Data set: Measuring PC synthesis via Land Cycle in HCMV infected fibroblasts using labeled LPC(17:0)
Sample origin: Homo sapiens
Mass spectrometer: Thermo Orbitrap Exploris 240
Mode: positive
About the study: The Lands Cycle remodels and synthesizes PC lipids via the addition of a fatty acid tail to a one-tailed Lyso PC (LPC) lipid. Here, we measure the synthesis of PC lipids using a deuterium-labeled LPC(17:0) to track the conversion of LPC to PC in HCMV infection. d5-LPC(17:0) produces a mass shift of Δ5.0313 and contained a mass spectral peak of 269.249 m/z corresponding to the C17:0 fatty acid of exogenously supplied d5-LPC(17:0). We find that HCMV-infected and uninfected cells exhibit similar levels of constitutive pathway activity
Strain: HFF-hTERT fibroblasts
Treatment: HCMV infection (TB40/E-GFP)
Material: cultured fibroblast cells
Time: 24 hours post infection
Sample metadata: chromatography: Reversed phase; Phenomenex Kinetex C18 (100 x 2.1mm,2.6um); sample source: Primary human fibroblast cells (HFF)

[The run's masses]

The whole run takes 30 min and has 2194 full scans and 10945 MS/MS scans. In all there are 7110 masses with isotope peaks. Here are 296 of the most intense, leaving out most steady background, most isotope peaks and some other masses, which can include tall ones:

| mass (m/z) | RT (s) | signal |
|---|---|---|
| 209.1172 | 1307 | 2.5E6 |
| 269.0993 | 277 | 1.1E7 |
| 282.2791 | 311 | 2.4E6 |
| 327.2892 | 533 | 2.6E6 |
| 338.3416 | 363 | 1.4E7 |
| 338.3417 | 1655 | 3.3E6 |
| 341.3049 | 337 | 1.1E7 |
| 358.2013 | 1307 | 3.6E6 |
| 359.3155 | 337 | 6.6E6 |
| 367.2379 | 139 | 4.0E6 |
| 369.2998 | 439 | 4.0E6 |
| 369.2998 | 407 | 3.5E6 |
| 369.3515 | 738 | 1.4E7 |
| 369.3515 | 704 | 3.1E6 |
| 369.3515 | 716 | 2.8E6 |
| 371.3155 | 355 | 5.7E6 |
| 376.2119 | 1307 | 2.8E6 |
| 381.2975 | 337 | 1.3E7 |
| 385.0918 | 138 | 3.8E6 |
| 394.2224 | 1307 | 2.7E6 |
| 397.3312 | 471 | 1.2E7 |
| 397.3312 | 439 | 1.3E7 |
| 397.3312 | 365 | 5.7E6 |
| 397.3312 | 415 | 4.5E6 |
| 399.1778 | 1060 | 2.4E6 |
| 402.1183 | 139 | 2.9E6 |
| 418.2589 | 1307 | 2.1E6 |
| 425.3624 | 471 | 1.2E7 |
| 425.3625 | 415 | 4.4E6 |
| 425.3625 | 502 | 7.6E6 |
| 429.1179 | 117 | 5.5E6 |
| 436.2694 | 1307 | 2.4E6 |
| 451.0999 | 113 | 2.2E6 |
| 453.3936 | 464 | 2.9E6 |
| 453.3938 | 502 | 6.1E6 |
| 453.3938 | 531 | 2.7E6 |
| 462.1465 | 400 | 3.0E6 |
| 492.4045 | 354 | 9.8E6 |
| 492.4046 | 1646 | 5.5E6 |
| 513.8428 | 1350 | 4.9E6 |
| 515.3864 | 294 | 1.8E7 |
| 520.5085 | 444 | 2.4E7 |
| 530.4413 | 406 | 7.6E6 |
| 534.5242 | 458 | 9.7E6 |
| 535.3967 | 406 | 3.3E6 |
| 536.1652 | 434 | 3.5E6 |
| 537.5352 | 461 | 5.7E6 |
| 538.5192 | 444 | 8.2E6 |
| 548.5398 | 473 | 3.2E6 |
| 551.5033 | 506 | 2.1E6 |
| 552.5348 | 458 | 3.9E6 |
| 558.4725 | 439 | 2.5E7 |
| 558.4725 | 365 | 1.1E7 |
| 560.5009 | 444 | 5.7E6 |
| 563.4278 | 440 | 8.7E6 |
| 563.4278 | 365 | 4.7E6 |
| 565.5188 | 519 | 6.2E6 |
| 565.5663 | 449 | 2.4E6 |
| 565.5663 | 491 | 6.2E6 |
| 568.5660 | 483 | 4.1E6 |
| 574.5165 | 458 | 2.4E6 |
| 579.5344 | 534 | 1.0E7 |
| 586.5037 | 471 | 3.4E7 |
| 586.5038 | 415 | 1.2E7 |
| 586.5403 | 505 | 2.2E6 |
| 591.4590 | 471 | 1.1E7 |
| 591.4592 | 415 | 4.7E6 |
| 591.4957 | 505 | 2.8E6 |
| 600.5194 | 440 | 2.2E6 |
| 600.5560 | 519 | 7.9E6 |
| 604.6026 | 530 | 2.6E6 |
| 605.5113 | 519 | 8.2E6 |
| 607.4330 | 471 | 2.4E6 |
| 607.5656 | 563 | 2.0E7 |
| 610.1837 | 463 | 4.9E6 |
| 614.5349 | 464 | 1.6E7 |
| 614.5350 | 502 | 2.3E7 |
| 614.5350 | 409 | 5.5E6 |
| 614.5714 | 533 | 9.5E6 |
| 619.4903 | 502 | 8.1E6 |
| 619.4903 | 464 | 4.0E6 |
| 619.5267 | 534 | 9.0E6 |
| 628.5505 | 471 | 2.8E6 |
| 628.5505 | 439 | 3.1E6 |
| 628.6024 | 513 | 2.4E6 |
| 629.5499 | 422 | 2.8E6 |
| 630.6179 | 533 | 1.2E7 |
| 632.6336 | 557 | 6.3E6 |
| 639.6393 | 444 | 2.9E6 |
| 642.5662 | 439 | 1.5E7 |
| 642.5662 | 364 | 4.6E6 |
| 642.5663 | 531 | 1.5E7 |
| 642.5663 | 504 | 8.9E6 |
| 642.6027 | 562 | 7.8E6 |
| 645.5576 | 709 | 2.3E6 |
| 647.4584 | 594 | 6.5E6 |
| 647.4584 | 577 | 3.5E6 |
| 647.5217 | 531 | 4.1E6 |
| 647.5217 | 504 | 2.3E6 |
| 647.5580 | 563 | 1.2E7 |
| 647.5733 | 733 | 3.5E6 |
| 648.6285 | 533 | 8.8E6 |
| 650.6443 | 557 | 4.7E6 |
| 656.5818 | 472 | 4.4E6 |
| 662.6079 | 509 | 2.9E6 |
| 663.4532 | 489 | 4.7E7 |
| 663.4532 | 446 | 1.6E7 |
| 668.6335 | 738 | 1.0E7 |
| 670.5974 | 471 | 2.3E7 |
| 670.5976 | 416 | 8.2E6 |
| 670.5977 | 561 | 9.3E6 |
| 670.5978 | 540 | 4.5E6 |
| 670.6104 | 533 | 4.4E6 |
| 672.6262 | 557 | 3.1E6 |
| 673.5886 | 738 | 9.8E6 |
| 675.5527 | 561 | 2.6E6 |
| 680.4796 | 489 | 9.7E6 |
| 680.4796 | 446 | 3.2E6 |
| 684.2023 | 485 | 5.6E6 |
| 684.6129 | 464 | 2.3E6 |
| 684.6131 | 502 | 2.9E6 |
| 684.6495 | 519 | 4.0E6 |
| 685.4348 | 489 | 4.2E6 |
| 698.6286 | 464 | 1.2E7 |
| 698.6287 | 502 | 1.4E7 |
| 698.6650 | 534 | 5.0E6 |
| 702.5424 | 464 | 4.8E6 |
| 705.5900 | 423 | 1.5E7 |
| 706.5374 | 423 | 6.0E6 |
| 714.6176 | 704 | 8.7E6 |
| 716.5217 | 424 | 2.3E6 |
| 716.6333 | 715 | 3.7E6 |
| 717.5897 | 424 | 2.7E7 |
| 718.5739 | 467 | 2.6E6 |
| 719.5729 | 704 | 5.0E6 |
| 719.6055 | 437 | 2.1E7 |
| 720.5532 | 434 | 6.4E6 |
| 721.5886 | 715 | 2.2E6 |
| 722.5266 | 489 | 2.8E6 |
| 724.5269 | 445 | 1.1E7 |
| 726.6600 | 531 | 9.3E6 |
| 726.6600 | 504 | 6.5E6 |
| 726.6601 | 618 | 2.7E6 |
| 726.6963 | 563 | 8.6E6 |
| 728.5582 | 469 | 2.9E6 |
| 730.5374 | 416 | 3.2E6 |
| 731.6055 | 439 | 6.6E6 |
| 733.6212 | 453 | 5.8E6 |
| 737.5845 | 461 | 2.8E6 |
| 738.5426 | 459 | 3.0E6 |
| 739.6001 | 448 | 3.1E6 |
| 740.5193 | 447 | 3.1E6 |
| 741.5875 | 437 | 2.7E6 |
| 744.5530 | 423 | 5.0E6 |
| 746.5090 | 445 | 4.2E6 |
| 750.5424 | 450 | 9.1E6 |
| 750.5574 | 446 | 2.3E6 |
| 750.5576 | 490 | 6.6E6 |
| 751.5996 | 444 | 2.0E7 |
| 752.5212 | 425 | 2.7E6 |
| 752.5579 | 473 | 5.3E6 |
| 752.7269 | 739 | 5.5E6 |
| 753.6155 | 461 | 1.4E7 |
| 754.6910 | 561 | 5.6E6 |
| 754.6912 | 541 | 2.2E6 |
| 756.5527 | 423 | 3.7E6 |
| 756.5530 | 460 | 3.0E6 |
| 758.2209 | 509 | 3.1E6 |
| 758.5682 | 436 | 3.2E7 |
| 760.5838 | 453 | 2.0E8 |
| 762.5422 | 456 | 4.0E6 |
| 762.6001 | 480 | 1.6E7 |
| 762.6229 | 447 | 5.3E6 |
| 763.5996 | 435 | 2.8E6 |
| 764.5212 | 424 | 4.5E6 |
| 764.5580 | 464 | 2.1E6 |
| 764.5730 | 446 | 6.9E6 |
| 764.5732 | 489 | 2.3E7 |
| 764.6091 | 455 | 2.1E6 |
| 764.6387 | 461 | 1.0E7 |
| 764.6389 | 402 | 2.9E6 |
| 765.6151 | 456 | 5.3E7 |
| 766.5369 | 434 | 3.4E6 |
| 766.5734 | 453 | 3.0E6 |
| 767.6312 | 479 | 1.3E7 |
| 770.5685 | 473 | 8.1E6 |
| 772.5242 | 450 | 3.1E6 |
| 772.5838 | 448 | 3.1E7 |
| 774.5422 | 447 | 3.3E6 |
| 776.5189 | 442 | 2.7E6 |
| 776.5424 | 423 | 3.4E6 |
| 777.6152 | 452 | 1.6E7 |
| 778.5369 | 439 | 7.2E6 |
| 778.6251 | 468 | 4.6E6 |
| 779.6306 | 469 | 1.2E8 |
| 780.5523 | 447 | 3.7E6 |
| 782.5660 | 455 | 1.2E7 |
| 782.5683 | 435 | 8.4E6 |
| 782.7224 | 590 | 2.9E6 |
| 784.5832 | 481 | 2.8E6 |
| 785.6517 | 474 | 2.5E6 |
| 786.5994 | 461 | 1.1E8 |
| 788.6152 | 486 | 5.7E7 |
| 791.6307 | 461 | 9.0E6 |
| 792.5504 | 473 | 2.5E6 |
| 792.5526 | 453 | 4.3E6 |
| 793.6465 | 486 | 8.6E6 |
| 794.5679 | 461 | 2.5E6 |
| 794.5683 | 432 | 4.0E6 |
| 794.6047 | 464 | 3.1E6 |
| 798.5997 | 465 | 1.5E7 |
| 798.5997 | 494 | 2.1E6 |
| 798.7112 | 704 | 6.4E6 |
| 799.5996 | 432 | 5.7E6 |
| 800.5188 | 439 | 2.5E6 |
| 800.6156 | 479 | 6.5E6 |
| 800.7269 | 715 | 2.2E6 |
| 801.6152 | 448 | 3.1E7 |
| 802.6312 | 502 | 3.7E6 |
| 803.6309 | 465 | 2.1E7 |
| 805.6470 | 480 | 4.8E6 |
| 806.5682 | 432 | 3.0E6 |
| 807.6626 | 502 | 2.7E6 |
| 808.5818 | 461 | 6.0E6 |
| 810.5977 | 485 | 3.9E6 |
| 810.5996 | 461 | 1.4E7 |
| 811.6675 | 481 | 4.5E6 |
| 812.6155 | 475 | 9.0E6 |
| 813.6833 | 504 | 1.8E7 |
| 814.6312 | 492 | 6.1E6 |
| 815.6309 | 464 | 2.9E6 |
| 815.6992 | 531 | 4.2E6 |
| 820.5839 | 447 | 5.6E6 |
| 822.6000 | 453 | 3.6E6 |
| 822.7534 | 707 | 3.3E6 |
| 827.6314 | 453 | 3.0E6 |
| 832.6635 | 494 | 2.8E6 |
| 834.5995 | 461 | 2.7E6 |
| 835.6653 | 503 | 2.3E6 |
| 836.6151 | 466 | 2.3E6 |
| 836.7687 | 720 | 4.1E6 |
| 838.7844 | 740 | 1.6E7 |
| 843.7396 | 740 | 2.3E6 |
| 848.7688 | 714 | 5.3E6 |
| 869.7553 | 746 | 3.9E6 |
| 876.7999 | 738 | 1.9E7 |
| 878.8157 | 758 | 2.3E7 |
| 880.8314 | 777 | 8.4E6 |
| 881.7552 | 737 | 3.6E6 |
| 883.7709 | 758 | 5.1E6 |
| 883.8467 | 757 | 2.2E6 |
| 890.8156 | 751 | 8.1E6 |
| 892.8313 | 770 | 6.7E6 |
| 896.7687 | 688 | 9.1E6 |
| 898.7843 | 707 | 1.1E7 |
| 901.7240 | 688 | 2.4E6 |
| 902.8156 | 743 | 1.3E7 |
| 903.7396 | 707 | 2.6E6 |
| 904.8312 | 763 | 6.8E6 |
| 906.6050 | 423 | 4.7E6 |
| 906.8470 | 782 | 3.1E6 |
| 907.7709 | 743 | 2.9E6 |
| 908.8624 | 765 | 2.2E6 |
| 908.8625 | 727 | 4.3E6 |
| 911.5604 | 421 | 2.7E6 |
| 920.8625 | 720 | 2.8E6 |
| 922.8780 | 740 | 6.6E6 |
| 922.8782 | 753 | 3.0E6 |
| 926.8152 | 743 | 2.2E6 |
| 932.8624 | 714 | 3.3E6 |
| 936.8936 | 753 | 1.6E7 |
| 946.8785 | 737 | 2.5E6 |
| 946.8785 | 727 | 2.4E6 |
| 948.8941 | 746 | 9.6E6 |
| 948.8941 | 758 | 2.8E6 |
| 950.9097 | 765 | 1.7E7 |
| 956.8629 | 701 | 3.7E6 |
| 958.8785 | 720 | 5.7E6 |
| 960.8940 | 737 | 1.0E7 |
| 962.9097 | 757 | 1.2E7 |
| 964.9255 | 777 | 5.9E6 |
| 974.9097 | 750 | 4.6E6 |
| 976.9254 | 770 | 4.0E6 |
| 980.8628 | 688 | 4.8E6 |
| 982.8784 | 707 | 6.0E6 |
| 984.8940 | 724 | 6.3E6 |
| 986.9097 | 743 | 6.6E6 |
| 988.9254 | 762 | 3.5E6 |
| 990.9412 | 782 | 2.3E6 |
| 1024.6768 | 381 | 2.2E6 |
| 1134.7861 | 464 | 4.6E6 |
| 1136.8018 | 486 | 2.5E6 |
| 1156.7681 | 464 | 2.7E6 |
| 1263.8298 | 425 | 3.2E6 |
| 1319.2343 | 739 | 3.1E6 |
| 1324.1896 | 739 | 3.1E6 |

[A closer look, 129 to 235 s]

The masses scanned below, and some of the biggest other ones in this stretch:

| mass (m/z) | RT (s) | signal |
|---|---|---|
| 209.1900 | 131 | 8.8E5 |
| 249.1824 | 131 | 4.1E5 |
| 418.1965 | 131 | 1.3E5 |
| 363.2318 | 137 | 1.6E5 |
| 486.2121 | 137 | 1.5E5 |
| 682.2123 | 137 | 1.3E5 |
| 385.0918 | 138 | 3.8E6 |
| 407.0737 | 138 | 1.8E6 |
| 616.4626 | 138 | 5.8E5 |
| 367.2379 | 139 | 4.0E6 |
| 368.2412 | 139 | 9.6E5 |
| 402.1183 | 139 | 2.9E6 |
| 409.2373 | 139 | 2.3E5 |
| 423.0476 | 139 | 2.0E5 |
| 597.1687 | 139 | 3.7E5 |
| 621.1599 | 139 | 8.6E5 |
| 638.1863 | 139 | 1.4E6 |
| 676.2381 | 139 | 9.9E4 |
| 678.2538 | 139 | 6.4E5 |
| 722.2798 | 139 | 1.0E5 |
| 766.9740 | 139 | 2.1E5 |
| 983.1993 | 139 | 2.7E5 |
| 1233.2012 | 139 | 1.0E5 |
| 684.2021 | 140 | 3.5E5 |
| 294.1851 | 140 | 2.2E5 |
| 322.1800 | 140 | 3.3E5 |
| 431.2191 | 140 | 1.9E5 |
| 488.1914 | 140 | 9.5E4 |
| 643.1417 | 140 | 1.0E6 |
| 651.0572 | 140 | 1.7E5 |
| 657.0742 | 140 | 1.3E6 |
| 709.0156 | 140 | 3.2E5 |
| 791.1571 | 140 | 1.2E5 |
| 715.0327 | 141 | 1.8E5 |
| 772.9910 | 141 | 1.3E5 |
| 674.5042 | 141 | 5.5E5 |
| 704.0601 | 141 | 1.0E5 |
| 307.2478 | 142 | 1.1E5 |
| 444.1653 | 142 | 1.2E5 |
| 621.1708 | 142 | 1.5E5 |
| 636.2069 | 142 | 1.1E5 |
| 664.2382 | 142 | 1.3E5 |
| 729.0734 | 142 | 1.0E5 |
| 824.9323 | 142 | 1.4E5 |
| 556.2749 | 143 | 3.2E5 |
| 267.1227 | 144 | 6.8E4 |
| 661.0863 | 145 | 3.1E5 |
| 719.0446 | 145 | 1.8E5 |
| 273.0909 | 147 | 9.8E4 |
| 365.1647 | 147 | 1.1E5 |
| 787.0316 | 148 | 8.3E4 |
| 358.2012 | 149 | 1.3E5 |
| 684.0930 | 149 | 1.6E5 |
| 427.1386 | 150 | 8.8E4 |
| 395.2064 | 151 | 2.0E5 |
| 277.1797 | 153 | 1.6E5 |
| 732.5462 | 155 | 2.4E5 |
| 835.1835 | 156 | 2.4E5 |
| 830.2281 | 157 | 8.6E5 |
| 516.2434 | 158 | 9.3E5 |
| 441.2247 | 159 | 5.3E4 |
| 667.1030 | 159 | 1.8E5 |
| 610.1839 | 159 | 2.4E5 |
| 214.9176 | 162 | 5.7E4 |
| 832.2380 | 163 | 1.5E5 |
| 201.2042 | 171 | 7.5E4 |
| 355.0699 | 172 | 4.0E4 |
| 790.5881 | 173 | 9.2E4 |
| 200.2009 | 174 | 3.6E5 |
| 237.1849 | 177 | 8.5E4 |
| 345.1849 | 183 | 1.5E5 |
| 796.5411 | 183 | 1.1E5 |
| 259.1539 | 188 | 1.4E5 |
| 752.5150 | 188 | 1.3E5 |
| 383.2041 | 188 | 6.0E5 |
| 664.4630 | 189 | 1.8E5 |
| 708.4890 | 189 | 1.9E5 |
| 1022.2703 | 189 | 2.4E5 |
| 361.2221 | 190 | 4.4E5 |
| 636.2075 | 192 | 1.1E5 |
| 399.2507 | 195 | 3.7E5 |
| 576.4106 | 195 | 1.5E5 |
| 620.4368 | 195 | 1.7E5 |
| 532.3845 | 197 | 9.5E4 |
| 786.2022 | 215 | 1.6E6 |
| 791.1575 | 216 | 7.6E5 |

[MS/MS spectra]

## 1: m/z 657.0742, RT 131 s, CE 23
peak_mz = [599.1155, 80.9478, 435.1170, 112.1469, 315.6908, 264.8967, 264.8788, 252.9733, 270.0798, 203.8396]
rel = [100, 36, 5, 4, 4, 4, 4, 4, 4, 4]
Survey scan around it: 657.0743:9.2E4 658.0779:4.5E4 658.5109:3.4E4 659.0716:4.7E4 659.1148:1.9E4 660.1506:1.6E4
Reads as inorganic or metal-containing ion. This scan alone may not settle the call.

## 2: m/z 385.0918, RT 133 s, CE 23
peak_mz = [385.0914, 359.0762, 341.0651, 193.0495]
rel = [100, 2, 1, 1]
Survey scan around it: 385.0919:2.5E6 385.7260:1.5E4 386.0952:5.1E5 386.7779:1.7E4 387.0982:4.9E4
[M+H]+ of C20H16O8; best candidate, uncertain: O=C1OCCOC(=O)c2ccc(cc2)C(=O)OCCOC(=O)c2ccc1cc2.
Fragment ions: 385.0914 = precursor; 359.0762 = C18H15O8+ (C2H2 lost); 341.0651 = C18H13O7+ (C2H4O lost); 193.0495 = C10H9O4+
Ranked candidates for C20H16O8 [M+H]+: O=C1OCCOC(=O)c2ccc(cc2)C(=O)OCCOC(=O)c2ccc1cc2, p=63%; O=C1OCCOC(=O)c2cccc(c2)C(=O)OCCOC(=O)c2cccc1c2, p=5%; something else, p=32%

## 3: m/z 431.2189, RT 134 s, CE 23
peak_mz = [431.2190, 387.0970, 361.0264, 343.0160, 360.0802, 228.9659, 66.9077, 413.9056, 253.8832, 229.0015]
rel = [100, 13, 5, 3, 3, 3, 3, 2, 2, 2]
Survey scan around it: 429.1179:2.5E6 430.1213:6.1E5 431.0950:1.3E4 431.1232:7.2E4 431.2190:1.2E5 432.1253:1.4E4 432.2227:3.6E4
Ion formula probably C26H32NaO4+. Another ion of the same compound would help confirm this.

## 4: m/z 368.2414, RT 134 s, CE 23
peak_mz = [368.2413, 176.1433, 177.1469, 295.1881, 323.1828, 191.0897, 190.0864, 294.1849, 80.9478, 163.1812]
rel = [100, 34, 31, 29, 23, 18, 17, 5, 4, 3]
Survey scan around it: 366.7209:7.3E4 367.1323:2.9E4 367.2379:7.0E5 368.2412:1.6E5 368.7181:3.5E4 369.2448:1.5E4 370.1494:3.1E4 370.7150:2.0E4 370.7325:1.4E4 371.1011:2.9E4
The ion is C23H31N2O2+. The selected precursor is its M+1 isotope peak.

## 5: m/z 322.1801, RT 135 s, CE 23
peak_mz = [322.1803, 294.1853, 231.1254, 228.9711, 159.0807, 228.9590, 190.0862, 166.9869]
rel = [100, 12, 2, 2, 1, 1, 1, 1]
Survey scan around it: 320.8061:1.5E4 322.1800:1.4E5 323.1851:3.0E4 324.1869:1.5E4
Ion formula probably C21H24NO2+.
Fragment ions: 322.1803 = precursor; 294.1853 = C20H24NO+ (CO lost); 231.1254 = C14H17NO2+•; 190.0862 = C11H12NO2+; 159.0807 = C11H11O+

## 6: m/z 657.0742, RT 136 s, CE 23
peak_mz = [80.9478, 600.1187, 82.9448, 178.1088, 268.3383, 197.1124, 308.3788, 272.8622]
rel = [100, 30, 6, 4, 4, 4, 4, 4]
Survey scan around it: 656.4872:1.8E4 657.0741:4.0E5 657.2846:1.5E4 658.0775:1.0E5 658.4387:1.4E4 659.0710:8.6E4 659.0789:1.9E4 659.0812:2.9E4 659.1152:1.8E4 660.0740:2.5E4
Reads as inorganic or metal-containing ion. This scan alone may not settle the call.

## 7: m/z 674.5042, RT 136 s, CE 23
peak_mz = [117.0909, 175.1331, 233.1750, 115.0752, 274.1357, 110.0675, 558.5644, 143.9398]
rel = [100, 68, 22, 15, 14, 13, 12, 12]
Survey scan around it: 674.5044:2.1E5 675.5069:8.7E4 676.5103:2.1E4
[M+NH4]+ of C33H68O12; best candidate, uncertain: PPG (11), CC(O)COC(C)COC(C)COC(C)COC(C)COC(C)COC(C)COC(C)COC(C)COC(C)COC(C)CO.
Fragment ions: 233.1750 = C12H25O4+; 175.1331 = C9H19O3+; 117.0909 = C6H13O2+; 115.0752 = C6H11O2+
Ranked candidates for C33H68O12 [M+NH4]+: PPG (11), CC(O)COC(C)COC(C)COC(C)COC(C)COC(C)COC(C)COC(C)COC(C)COC(C)COC(C)CO, p=69%; something else, p=31%

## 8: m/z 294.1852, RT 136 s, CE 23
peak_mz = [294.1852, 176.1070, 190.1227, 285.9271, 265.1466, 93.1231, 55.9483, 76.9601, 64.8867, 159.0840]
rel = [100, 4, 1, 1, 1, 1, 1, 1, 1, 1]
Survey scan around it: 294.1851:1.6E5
Appears at about the same time as scan 5, which has this ion among its fragments, so it may be a piece formed before the scan. Without that clue: Ion formula probably C20H24NO+.
Fragment ions: 294.1852 = precursor; 265.1466 = C18H19NO+•; 190.1227 = C12H16NO+; 176.1070 = C11H14NO+

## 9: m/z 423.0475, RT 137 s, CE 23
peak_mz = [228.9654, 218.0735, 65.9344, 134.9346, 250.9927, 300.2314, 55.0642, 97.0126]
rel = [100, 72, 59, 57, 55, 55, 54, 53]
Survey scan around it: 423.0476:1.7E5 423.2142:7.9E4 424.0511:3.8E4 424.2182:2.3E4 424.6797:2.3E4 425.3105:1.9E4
Comes out with scan 2, and the two masses fit one molecule, C20H16O8, as [M+H]+ there and [M+K]+ here. So this ion is probably C20H16KO8+.

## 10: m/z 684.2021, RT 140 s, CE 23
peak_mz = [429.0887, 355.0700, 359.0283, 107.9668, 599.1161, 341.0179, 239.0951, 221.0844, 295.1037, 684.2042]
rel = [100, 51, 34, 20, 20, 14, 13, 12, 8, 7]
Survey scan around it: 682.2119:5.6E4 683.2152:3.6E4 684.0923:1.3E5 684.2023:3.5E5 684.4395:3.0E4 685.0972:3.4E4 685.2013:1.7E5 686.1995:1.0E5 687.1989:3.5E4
Reads as siloxane background ion.

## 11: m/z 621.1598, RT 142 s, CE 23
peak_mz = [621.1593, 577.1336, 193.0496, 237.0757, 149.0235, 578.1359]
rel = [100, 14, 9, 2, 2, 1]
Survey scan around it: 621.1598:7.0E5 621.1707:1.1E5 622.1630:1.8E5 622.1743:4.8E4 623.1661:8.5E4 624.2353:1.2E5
Tentative formulas, best first: C32H29O13+ 0.72. The first would be C32H28O13 as [M+H]+. Under C32H29O13+: assigned ions: 577.1336 C30H25O12+, 237.0757 C12H13O5+, 193.0496 C10H9O4+, 149.0235 C8H5O3+.

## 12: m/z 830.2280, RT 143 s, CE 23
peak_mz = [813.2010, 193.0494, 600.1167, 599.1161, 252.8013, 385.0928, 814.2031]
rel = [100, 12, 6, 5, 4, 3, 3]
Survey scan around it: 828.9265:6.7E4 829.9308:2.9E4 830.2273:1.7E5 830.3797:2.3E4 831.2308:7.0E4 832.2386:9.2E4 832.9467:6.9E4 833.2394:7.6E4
[M+NH4]+ of C42H36O17; best candidate, uncertain: O=C1OCCOCCOC(=O)c2ccc(cc2)C(=O)OCCOC(=O)c2ccc(cc2)C(=O)OCCOC(=O)c2ccc(cc2)C(=O)OCCOC(=O)c2ccc1cc2.
Fragment ions: 813.2010 = C42H37O17+ (NH3 lost); 193.0494 = C10H9O4+
Ranked candidates for C42H36O17 [M+NH4]+: O=C1OCCOCCOC(=O)c2ccc(cc2)C(=O)OCCOC(=O)c2ccc(cc2)C(=O)OCCOC(=O)c2ccc(cc2)C(=O)OCCOC(=O)c2ccc1cc2, p=53%; something else, p=47%

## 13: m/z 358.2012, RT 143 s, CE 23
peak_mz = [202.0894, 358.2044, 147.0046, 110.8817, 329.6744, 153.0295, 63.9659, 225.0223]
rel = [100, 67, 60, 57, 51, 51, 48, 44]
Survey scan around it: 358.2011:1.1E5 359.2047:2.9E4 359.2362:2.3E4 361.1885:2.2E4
Ion formula probably C21H28NO4+. This scan alone may not settle the call. Much of the strong signal is not assigned to this ion.

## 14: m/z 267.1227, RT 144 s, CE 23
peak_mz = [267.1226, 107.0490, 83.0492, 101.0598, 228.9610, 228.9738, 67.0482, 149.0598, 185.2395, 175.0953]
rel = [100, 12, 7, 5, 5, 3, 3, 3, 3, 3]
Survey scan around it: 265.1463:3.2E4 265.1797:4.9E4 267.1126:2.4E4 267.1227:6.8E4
Ion formula probably C14H19O5+.
Fragment ions: 267.1226 = precursor; 149.0598 = C9H9O2+; 107.0490 = C7H7O+; 101.0598 = C5H9O2+; 83.0492 = C5H7O+
Ranked candidates for C14H18O5 [M+H]+: Methyl 4,6-O-benzylidene-3-deoxy-a-glucopyranoside, COC1OC2COC(c3ccccc3)OC2CC1O, p=34%; something else, p=66%

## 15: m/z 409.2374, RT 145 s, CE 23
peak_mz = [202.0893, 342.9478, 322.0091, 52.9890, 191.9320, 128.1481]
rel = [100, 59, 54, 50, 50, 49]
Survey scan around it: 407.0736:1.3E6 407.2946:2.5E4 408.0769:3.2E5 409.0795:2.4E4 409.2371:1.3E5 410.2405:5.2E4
Ion formula probably C26H33O4+. This scan alone may not settle the call.

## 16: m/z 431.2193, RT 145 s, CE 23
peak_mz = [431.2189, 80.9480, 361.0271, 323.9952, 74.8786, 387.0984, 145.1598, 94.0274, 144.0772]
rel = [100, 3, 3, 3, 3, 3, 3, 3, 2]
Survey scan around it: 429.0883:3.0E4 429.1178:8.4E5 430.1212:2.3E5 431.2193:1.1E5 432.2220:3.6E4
Ion formula probably C26H32NaO4+. Another ion of the same compound would help confirm this.

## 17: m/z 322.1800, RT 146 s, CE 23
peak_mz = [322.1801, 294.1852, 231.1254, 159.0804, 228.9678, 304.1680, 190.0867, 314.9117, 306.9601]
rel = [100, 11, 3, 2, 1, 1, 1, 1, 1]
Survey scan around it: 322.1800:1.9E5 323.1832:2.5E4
The ion is C21H24NO2+.
Fragment ions: 322.1801 = precursor; 294.1852 = C20H24NO+ (CO lost); 231.1254 = C14H17NO2+•; 190.0867 = C11H12NO2+; 159.0804 = C11H11O+

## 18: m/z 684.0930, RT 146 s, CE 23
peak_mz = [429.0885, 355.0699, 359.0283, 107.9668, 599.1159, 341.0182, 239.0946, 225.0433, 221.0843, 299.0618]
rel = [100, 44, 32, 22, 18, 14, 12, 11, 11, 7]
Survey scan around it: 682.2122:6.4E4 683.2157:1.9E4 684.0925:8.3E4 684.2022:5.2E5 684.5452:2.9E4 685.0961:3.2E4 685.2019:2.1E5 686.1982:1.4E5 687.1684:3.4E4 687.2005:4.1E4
Reads as siloxane background ion. The spectrum may be mixed.

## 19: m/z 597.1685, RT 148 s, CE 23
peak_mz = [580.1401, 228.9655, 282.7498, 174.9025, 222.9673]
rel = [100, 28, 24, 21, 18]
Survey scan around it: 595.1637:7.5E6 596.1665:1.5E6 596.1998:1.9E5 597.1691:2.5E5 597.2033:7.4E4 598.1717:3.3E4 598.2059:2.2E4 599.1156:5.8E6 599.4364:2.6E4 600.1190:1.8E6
Tentative formulas, best first: C27H33BrF3N4O3+ 0.50.

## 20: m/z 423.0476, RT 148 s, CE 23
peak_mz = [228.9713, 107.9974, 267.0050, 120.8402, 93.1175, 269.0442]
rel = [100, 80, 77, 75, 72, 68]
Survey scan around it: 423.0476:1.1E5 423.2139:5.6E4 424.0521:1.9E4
This mass peaks at the same time as that of scan 2, and together they fit one molecule, C20H16O8, as [M+H]+ there and [M+K]+ here. So this ion is probably C20H16KO8+.

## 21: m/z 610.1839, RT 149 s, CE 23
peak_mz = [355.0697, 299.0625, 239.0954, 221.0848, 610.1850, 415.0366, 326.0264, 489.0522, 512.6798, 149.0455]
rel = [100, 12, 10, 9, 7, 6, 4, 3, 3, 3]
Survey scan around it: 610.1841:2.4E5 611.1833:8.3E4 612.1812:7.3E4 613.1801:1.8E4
Reads as siloxane background ion.

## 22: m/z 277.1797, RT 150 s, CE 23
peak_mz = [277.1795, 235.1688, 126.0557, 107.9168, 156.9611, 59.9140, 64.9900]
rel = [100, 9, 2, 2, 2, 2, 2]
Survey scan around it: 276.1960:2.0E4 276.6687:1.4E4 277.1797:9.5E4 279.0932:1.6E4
Ion formula probably C17H25O3+.

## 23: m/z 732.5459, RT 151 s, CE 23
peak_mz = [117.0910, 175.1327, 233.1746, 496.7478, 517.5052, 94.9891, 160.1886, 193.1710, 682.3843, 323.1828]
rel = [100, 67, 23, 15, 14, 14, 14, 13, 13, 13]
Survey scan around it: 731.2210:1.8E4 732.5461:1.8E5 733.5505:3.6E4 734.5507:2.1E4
[M+NH4]+ of C36H74O13; best candidate, uncertain: PPG (12), CC(O)COC(C)COC(C)COC(C)COC(C)COC(C)COC(C)COC(C)COC(C)COC(C)COC(C)COC(C)CO.
Fragment ions: 233.1746 = C12H25O4+; 175.1327 = C9H19O3+; 117.0910 = C6H13O2+
Ranked candidates for C36H74O13 [M+NH4]+: PPG (12), CC(O)COC(C)COC(C)COC(C)COC(C)COC(C)COC(C)COC(C)COC(C)COC(C)COC(C)COC(C)CO, p=54%; something else, p=46%

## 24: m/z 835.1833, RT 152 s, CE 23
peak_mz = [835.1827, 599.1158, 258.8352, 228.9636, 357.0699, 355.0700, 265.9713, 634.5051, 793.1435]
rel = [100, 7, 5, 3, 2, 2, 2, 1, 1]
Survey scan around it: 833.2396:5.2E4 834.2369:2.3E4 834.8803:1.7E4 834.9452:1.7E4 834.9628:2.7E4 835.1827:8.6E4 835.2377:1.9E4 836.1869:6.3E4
Comes out with scan 12, and the two masses fit one molecule, C42H36O17, as [M+NH4]+ there and [M+Na]+ here. So this ion is probably C42H36NaO17+.

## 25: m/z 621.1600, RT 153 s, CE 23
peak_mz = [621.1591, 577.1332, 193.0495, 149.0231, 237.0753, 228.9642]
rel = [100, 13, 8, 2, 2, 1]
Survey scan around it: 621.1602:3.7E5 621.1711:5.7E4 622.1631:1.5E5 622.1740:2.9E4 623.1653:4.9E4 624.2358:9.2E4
Tentative formulas, best first: C32H29O13+ 0.78. The first would be C32H28O13 as [M+H]+. Under C32H29O13+: assigned product ions: 577.1332 C30H25O12+, 237.0753 C12H13O5+, 193.0495 C10H9O4+, 149.0231 C8H5O3+.

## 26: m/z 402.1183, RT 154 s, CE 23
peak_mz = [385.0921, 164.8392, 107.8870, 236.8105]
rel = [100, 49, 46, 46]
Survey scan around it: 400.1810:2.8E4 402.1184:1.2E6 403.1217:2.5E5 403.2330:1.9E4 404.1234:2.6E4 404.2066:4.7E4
Ion formula probably C20H20NO8+. Another ion of the same compound would help confirm this. Much of the strong signal is not assigned to this ion.

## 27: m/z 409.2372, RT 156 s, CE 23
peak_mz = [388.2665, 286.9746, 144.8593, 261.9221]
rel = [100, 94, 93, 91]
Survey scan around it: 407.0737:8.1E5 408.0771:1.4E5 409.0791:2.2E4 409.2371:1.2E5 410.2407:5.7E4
Ion formula probably C26H33O4+. This scan alone may not settle the call.

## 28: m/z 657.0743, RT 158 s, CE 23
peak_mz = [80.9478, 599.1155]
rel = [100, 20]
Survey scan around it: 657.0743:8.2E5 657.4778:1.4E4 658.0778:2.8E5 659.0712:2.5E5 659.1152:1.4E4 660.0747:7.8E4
Reads as inorganic or metal-containing ion. This scan alone may not settle the call.

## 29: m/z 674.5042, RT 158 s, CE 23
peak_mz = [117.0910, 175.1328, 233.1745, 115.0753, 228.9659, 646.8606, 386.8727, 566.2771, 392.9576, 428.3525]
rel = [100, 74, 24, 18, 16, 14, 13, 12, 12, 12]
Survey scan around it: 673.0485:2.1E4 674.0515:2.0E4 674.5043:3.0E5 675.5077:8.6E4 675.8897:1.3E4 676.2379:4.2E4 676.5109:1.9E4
[M+NH4]+ of C33H68O12, probably PPG (11), CC(O)COC(C)COC(C)COC(C)COC(C)COC(C)COC(C)COC(C)COC(C)COC(C)COC(C)CO. This scan alone may not settle the call.
Fragment ions: 233.1745 = C12H25O4+; 175.1328 = C9H19O3+; 117.0910 = C6H13O2+; 115.0753 = C6H11O2+
Ranked candidates for C33H68O12 [M+NH4]+: PPG (11), CC(O)COC(C)COC(C)COC(C)COC(C)COC(C)COC(C)COC(C)COC(C)COC(C)COC(C)CO, p=76%; something else, p=24%

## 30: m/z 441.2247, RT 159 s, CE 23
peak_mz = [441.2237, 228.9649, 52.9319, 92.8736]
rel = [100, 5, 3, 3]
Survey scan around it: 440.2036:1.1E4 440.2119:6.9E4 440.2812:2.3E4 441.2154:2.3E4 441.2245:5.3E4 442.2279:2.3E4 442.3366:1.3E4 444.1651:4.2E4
Ion formula probably C24H34NaO6+. This scan alone may not settle the call.

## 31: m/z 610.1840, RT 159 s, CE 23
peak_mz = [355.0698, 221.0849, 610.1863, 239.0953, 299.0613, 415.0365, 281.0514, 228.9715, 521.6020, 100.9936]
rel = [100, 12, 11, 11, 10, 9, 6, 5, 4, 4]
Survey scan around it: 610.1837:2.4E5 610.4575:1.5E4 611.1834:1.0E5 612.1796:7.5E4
Reads as siloxane background ion.

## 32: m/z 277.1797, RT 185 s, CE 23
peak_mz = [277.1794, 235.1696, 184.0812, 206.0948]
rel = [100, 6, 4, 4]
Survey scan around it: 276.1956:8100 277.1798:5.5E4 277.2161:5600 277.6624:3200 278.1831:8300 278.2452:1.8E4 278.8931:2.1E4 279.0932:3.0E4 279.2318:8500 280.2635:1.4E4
The ion is C17H25O3+. This scan alone may not settle the call.

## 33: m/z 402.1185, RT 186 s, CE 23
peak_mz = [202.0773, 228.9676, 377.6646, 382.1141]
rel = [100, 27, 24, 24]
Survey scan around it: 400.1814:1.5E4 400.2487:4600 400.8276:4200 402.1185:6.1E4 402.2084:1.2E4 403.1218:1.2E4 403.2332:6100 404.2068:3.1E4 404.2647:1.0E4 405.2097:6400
Ion formula probably C20H20NO8+. Another ion of the same compound would help confirm this.
Fragment ions: 202.0773 = C16H10+•

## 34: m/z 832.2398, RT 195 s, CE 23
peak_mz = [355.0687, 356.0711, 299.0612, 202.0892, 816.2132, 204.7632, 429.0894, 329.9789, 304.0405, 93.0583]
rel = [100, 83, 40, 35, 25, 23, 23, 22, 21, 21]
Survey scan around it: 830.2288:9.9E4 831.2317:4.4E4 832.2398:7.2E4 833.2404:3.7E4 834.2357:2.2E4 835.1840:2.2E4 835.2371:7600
Reads as siloxane background ion. This scan alone may not settle the call.

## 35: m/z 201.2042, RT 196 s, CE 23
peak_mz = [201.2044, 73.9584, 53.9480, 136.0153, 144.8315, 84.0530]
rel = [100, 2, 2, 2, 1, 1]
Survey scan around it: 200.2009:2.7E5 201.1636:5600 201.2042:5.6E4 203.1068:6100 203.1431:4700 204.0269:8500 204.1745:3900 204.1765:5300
Ion formula probably C12H26NO+. The selected precursor is its M+1 isotope peak.

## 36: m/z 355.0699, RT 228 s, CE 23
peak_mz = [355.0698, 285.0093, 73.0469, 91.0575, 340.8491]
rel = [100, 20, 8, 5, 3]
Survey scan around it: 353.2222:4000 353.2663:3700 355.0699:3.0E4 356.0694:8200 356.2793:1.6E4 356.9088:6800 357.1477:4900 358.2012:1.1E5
Reads as siloxane background ion.

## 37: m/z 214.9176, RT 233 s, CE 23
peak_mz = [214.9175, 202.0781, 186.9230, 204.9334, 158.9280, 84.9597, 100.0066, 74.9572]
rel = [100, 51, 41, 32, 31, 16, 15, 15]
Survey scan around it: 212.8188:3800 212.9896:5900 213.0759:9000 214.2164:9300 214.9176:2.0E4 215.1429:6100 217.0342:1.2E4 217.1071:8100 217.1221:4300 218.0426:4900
Ion formula probably C5HClNaO4S+. This scan alone may not settle the call.

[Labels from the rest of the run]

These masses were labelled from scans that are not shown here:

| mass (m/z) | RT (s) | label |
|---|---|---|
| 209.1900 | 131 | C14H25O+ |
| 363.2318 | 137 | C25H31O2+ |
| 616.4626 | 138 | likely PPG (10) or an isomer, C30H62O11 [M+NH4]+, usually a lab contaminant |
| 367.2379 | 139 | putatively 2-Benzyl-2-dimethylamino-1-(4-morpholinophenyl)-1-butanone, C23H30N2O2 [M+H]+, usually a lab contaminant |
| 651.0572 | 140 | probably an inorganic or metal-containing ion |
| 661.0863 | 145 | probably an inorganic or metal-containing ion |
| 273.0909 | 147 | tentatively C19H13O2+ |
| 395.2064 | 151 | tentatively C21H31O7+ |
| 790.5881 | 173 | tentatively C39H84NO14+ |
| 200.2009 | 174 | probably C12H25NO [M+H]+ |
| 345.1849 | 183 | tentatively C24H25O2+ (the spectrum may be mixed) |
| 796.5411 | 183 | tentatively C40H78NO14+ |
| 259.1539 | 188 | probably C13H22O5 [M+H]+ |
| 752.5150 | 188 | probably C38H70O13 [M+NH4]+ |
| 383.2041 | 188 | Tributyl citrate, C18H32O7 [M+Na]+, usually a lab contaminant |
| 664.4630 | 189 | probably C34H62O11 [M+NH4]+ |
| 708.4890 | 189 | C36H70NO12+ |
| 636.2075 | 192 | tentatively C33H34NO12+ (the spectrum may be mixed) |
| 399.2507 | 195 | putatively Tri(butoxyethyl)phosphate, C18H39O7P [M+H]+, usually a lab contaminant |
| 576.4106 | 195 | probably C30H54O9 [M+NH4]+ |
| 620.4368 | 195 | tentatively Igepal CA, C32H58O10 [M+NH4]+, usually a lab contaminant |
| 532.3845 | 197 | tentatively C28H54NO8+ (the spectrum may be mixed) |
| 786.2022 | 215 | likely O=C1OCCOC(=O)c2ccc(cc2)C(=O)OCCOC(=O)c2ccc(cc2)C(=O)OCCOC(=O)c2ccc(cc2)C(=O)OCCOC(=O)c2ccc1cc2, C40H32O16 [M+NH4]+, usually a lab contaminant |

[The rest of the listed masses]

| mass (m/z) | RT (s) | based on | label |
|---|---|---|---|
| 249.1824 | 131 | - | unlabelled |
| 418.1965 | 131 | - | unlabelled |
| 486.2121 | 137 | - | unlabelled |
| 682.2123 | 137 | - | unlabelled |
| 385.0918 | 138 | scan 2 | tentatively O=C1OCCOC(=O)c2ccc(cc2)C(=O)OCCOC(=O)c2ccc1cc2, C20H16O8 [M+H]+, usually a lab contaminant |
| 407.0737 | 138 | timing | probably [M+Na]+ of the molecule that gives 385.0918 (C20H16O8), usually a lab contaminant |
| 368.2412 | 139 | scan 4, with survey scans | probably an isotope peak of 367.2379 |
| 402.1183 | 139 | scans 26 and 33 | tentatively C20H20NO8+ (the spectrum may be mixed) |
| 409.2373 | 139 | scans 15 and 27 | tentatively C26H33O4+ |
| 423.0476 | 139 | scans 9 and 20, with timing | probably [M+K]+ of the molecule that gives 385.0918 (C20H16O8), usually a lab contaminant |
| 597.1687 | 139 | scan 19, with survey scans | probably an isotope peak of 594.1602 |
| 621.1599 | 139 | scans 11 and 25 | unlabelled |
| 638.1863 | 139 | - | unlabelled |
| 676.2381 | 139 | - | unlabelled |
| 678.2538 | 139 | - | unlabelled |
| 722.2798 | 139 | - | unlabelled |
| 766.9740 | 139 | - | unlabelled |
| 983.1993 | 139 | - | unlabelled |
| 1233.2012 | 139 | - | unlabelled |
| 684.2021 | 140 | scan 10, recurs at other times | probably a siloxane background ion (perhaps background, or a peak's tail) |
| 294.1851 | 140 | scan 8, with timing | C20H24NO+, probably an in-source fragment of the molecule that gives 322.1800 (tentatively C21H24NO2+) |
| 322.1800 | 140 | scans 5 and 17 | tentatively C21H24NO2+ |
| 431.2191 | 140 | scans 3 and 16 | tentatively C26H32NaO4+ |
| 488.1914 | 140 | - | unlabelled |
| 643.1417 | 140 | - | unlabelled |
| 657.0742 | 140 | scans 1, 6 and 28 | probably an inorganic or metal-containing ion |
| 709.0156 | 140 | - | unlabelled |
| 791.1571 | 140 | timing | probably [2M+Na]+ of the molecule that gives 385.0918 (C20H16O8), usually a lab contaminant |
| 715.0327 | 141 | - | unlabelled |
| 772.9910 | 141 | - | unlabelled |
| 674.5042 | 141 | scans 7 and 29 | likely PPG (11), C33H68O12 [M+NH4]+, usually a lab contaminant |
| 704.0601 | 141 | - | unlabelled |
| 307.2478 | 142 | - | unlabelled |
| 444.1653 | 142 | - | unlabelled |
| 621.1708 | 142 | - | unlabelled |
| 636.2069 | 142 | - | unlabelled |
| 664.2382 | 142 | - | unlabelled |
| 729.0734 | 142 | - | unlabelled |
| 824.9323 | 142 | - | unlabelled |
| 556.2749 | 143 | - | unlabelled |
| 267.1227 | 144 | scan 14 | tentatively C14H19O5+ |
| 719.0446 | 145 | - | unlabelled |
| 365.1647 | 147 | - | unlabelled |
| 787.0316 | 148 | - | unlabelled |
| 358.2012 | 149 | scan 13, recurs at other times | tentatively C21H28NO4+ (the spectrum may be mixed) (perhaps background, or a peak's tail) |
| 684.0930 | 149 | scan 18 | probably a siloxane background ion |
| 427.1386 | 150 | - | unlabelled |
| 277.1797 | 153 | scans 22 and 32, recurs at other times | tentatively C17H25O3+ (perhaps background, or a peak's tail) |
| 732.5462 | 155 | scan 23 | tentatively PPG (12), C36H74O13 [M+NH4]+, usually a lab contaminant |
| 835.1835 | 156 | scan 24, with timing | probably [M+Na]+ of the molecule that gives 830.2281 (C42H36O17), usually a lab contaminant |
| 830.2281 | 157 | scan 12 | tentatively O=C1OCCOCCOC(=O)c2ccc(cc2)C(=O)OCCOC(=O)c2ccc(cc2)C(=O)OCCOC(=O)c2ccc(cc2)C(=O)OCCOC(=O)c2ccc1cc2, C42H36O17 [M+NH4]+, usually a lab contaminant |
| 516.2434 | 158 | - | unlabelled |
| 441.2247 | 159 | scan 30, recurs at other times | tentatively C24H34NaO6+ (perhaps background, or a peak's tail) |
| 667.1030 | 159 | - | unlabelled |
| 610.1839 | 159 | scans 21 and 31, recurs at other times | probably a siloxane background ion (perhaps background, or a peak's tail) |
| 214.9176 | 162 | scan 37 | tentatively C5HClNaO4S+ |
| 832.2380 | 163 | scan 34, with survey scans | probably an isotope peak of 830.2281 |
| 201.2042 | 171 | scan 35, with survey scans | probably an isotope peak of 200.2009 |
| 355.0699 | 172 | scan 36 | probably a siloxane background ion |
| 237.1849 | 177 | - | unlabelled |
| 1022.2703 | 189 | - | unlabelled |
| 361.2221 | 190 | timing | probably [M+H]+ of the molecule that gives 383.2041 (Tributyl citrate), usually a lab contaminant |
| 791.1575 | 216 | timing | probably [M+Na]+ of the molecule that gives 786.2022 (C40H32O16), usually a lab contaminant |

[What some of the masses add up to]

- At 138 s, 4 masses probably come from one molecule, tentatively O=C1OCCOC(=O)c2ccc(cc2)C(=O)OCCOC(=O)c2ccc1cc2 (C20H16O8), usually a lab contaminant: 385.0918 [M+H]+, 407.0737 [M+Na]+, 423.0476 [M+K]+ and 791.1571 [2M+Na]+.
- At 157 s, 2 masses probably come from one molecule, tentatively O=C1OCCOCCOC(=O)c2ccc(cc2)C(=O)OCCOC(=O)c2ccc(cc2)C(=O)OCCOC(=O)c2ccc(cc2)C(=O)OCCOC(=O)c2ccc1cc2 (C42H36O17), usually a lab contaminant: 830.2281 [M+NH4]+ and 835.1835 [M+Na]+.
- At 188 s, 2 masses probably come from one molecule, Tributyl citrate (C18H32O7), usually a lab contaminant: 383.2041 [M+Na]+ and 361.2221 [M+H]+.
- At 215 s, 2 masses probably come from one molecule, likely O=C1OCCOC(=O)c2ccc(cc2)C(=O)OCCOC(=O)c2ccc(cc2)C(=O)OCCOC(=O)c2ccc(cc2)C(=O)OCCOC(=O)c2ccc1cc2 (C40H32O16), usually a lab contaminant: 786.2022 [M+NH4]+ and 791.1575 [M+Na]+.